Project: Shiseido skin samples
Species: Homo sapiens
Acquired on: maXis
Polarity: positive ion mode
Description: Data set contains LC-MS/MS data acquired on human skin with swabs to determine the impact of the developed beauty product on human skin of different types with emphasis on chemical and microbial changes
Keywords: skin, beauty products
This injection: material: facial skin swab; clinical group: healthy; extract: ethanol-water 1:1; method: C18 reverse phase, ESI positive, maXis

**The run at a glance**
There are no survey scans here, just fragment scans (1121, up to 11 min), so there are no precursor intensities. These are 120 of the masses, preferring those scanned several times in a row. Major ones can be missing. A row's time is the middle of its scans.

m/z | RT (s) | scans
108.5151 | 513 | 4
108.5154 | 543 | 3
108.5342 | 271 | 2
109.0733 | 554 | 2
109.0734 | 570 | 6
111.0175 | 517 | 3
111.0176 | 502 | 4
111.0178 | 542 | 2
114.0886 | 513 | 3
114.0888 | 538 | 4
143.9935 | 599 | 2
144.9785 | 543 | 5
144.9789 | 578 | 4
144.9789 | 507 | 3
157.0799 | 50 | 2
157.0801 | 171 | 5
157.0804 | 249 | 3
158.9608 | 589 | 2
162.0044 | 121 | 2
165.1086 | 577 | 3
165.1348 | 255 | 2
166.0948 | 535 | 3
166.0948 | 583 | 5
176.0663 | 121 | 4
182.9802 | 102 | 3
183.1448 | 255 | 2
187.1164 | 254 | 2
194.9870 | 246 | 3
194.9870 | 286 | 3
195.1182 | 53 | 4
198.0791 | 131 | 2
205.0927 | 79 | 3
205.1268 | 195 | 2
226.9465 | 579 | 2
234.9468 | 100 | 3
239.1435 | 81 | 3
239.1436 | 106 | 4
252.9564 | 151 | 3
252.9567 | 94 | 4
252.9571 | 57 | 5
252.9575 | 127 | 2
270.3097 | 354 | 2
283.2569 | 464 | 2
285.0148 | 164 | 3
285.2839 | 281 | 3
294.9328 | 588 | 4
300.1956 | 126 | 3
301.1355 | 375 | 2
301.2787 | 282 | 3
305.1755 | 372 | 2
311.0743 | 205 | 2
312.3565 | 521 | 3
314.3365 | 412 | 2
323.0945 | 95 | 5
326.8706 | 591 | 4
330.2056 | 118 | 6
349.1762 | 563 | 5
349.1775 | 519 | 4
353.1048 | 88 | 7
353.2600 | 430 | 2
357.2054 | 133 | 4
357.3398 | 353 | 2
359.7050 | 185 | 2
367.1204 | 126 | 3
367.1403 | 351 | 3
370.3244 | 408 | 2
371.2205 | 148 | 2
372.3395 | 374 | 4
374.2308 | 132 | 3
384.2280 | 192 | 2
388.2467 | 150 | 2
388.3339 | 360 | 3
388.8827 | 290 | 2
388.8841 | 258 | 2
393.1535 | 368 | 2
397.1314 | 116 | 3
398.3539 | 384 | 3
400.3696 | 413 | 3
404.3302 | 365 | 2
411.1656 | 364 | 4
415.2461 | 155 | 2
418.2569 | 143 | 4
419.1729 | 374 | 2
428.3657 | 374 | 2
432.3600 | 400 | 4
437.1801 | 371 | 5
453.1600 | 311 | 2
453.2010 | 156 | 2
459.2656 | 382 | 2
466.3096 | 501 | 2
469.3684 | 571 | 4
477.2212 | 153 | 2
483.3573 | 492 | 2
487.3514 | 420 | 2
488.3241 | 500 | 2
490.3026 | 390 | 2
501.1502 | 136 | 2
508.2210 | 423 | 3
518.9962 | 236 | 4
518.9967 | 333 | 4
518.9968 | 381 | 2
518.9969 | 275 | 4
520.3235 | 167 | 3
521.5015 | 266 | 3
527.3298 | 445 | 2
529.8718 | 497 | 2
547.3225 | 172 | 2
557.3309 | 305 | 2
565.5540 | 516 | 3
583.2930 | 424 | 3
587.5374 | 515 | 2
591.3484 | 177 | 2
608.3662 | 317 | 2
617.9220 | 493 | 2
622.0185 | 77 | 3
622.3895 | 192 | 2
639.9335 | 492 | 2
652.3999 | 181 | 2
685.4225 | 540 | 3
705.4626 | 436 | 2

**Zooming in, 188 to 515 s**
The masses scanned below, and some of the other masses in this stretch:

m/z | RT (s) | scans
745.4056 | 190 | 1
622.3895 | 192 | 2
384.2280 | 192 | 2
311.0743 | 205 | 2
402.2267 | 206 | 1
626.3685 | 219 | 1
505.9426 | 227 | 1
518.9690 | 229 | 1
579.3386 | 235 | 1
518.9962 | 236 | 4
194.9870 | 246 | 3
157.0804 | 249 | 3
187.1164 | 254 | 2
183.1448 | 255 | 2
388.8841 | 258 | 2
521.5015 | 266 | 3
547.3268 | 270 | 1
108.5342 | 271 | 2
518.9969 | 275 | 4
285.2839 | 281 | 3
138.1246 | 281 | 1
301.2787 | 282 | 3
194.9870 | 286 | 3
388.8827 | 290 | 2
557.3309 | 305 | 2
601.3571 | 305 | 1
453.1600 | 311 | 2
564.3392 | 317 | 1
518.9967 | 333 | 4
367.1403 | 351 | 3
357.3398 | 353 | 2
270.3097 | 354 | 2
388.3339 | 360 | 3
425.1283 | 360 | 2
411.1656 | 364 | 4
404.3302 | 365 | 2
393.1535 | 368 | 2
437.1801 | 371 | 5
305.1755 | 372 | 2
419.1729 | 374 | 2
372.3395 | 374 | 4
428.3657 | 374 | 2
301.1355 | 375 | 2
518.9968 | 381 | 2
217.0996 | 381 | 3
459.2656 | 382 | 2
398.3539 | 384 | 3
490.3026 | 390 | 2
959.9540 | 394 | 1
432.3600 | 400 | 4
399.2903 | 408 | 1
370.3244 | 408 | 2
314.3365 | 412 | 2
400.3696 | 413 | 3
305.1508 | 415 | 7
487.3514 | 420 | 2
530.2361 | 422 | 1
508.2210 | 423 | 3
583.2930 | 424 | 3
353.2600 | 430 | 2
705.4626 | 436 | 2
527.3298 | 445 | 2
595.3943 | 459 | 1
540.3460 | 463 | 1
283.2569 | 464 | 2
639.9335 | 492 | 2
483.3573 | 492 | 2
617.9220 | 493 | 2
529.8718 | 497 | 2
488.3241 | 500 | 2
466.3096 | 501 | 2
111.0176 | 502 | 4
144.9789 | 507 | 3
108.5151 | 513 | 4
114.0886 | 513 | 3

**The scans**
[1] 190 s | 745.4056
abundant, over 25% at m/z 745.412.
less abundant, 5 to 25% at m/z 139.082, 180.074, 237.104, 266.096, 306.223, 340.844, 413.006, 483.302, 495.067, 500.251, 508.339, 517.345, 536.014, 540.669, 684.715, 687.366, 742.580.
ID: Tentative composition C30H65O20+. Another ion of the same compound would help confirm this.

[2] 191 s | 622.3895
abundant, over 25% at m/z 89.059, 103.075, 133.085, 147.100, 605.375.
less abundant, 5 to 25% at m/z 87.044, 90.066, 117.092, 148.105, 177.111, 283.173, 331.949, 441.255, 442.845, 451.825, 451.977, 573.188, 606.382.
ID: Fragments with one fitting formula: 89.059 C4H9O2+, 87.044 C4H7O2+. Often a marker: 89.059 (polyethylene glycol unit); isomers are possible. Formula: undetermined. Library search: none.

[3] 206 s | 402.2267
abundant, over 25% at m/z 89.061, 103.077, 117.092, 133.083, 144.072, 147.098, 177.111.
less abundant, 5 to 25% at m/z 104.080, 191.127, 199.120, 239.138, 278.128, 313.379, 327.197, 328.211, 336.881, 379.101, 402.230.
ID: Precursor loses C2H5NO2 to 327.197. Fragments with one fitting formula: 103.077 C5H11O2+, 89.061 C4H9O2+. Often a marker: 89.061 (polyethylene glycol unit); isomers are possible. Formula: undetermined. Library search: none.

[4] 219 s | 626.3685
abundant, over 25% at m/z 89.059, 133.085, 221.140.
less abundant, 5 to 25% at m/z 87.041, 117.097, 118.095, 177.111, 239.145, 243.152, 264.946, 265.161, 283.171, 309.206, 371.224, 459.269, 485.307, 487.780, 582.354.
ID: Fragments with one fitting formula: 89.059 C4H9O2+. Often a marker: 89.059 (polyethylene glycol unit); isomers are possible. Formula: undetermined. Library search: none.

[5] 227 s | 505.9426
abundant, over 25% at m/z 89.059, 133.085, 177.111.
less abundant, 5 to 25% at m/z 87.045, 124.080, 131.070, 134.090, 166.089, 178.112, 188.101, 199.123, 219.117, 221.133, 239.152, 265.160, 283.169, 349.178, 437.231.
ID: Fragments with one fitting formula: 89.059 C4H9O2+, 87.045 C4H7O2+. Often a marker: 89.059 (polyethylene glycol unit); isomers are possible. Formula: undetermined. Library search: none.

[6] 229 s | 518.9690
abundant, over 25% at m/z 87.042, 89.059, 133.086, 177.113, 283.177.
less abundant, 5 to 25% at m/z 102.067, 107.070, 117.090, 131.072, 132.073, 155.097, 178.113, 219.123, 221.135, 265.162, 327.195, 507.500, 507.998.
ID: Fragments with one fitting formula: 89.059 C4H9O2+, 87.042 C4H7O2+. Often a marker: 89.059 (polyethylene glycol unit); isomers are possible. Formula: undetermined. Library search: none.

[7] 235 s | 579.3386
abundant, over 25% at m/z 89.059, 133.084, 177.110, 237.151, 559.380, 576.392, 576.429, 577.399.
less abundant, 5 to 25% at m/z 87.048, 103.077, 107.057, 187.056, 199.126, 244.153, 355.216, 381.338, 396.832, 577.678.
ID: Fragments with one fitting formula: 89.059 C4H9O2+. Often a marker: 89.059 (polyethylene glycol unit); isomers are possible. Formula: undetermined. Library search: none.

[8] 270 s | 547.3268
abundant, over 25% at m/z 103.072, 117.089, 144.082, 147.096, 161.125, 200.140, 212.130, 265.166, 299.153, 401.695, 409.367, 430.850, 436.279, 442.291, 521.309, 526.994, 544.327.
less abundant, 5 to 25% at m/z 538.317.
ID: Tentative composition C24H51O13+. A better scan would help confirm this. Some main peaks are unassigned, so the spectrum may be mixed.

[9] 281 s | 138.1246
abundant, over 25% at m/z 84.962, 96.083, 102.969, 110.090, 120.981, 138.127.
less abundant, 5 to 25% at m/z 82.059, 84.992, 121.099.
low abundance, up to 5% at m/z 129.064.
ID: Precursor loses NH3 to 121.099. Formula: undetermined. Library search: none.

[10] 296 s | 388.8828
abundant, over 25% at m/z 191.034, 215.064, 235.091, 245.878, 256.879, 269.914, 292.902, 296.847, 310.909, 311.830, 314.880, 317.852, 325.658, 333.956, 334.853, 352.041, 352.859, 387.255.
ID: Precursor loses 2 H2O to 352.859, 3 H2O to 334.853, C2H2O3 to 314.880. Formula: undetermined. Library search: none.

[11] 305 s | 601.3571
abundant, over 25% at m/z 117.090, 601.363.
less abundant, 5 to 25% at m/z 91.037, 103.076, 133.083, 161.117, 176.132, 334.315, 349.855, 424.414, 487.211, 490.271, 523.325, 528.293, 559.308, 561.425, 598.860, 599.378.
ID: Precursor loses C3H6 to 559.308. Formula: undetermined. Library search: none.

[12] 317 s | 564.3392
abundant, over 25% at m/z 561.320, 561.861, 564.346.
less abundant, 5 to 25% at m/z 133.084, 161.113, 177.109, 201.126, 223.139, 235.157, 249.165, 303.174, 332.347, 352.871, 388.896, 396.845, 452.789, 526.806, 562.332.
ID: Formula: undetermined. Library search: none.

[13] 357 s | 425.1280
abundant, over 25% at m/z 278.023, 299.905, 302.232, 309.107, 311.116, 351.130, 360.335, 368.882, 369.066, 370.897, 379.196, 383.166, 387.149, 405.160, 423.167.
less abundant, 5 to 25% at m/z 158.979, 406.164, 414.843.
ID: Precursor loses C4H8 to 369.066, C2H2O3 to 351.130. Formula: undetermined. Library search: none.

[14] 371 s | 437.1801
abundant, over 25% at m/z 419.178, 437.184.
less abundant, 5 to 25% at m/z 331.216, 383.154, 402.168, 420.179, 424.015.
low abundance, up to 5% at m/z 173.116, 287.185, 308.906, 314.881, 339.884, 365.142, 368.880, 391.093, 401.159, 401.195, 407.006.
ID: Tentative composition C22H29O9+. This spectrum alone may not be enough to confirm it.

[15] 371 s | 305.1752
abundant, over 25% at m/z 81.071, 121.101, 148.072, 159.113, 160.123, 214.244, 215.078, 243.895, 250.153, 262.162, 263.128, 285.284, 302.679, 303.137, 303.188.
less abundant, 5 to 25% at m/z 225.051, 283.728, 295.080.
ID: Precursor loses C3H6 to 263.128. Fragments with one fitting formula: 81.071 C6H9+. Formula: undetermined. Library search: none.

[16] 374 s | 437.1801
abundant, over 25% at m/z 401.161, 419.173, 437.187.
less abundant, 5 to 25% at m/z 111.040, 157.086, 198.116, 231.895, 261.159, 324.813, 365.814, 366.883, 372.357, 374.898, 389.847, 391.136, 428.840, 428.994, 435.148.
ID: Precursor loses H2O to 419.173, 2 H2O to 401.161, C2H6O to 391.136. Tentative formulas, best first: C23H25N4O5+, score 0.54. The first would be C23H24N4O5 as [M+H]+. Assuming C23H25N4O5+: fragment formulas: 419.173 C23H23N4O4+, 401.161 C23H21N4O3+, 391.136 C21H19N4O4+, 261.159 C15H21N2O2+, 157.086 C8H13O3+. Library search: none.

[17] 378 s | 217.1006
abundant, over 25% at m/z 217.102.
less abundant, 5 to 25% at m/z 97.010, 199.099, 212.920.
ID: Tentative composition C15H14Na+. Another ion of the same compound would help confirm this.

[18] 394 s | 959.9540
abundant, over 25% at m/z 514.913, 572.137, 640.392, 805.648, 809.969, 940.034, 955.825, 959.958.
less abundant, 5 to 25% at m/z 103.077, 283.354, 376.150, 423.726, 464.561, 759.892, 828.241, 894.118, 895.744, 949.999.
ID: Fragments with one fitting formula: 103.077 C5H11O2+. Formula: undetermined. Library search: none.

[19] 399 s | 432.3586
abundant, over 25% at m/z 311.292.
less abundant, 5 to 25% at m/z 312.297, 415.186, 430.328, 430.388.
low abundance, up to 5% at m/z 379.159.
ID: Tentative formulas, best first: C26H46N3O2+, score 0.16. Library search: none.

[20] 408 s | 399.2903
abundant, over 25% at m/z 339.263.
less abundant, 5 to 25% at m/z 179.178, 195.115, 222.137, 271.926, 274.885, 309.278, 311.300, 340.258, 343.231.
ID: Tentative composition C24H40NaO3+. Another ion of the same compound would help confirm this. Estimated probability 0.59.
Peaks: 339.263: C22H36NaO+ (loss of C2H4O2)

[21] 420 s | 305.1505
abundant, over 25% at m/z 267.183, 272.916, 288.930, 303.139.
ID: Tentative composition C16H22ClN4+.

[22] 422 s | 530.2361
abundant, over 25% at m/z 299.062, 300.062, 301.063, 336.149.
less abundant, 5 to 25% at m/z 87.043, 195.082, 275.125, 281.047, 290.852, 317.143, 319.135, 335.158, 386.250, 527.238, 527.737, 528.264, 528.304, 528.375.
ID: Fragments with one fitting formula: 87.043 C4H7O2+. Formula: undetermined. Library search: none.

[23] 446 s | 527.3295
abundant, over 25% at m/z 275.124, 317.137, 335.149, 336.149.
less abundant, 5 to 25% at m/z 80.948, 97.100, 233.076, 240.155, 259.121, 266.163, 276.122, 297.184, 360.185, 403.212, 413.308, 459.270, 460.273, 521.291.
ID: Precursor loses C5H8 to 459.270. Fragments with one fitting formula: 97.100 C7H13+. Formula: undetermined. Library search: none.

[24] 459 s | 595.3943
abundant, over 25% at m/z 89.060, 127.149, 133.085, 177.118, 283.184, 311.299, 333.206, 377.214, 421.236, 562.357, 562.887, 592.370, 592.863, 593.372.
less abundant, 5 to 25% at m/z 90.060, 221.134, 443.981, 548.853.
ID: Fragments with one fitting formula: 127.149 C9H19+, 89.060 C4H9O2+. Often a marker: 89.060 (polyethylene glycol unit); isomers are possible. Formula: undetermined. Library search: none.

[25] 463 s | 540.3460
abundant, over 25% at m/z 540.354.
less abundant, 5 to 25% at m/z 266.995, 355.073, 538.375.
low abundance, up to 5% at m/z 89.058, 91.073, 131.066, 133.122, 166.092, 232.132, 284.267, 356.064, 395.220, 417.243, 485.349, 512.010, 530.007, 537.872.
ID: Fragments with one fitting formula: 133.122 C7H17O2+, 89.058 C4H9O2+. Often a marker: 89.058 (polyethylene glycol unit); isomers are possible. Formula: undetermined. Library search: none.

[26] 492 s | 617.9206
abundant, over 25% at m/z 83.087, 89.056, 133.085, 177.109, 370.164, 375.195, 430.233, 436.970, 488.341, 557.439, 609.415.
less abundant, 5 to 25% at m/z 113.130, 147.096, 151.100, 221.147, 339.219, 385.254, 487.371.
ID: Fragments with one fitting formula: 83.087 C6H11+. Formula: undetermined. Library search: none.

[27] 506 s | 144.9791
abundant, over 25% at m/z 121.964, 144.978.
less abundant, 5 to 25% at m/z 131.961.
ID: Likely inorganic or metal-containing ion. A better scan would help confirm this. Estimated probability 0.67.

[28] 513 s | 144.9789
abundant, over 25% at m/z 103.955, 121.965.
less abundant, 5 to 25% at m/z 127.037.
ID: Likely inorganic or metal-containing ion. A better scan would help confirm this. Estimated probability 0.76.

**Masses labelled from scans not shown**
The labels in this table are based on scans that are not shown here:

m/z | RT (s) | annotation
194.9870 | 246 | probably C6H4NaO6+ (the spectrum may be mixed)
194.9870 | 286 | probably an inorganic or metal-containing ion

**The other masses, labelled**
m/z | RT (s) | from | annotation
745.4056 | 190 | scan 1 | tentatively C30H65O20+
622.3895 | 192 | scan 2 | not assigned
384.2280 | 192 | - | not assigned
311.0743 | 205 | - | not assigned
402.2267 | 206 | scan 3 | not assigned
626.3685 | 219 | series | likely a PEG-type polymer or detergent, in a series with steps of C2H4O
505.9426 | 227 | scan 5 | not assigned
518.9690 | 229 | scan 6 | not assigned
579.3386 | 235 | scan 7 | not assigned
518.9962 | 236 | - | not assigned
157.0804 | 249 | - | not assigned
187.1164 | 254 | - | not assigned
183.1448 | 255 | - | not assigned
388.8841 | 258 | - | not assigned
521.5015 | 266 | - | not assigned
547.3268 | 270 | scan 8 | tentatively C24H51O13+ (the spectrum may be mixed)
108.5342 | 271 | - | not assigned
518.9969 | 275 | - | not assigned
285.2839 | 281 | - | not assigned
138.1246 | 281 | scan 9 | not assigned
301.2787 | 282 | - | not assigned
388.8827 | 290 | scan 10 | not assigned
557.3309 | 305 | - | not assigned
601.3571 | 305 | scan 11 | not assigned
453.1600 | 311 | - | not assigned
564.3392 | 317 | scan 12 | not assigned
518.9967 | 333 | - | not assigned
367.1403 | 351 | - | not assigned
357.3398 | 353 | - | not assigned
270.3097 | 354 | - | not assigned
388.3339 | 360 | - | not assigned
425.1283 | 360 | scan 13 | not assigned
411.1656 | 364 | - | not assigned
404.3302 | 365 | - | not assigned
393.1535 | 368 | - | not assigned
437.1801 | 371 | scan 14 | tentatively C22H29O9+
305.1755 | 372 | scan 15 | not assigned
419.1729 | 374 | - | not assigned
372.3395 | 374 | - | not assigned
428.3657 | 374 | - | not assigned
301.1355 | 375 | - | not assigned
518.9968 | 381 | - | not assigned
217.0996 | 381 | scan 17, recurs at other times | tentatively C15H14Na+ (perhaps background, or a peak's tail)
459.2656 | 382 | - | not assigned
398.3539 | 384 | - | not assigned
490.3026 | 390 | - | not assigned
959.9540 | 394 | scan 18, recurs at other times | not assigned (perhaps background, or a peak's tail)
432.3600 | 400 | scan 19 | not assigned
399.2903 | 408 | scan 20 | tentatively C24H40NaO3+
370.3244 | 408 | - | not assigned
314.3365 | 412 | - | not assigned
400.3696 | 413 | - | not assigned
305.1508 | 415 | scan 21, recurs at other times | tentatively C16H22ClN4+ (perhaps background, or a peak's tail)
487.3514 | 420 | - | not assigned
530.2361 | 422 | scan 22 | not assigned
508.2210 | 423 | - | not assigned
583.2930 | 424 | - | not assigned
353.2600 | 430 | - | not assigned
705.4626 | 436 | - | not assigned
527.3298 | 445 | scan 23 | not assigned
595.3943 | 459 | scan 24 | not assigned
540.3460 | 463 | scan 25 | not assigned
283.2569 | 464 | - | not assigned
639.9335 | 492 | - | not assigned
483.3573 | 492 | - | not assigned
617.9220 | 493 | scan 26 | not assigned
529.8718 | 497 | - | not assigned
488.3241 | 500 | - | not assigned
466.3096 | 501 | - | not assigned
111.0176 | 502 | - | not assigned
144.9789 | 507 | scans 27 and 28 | probably an inorganic or metal-containing ion
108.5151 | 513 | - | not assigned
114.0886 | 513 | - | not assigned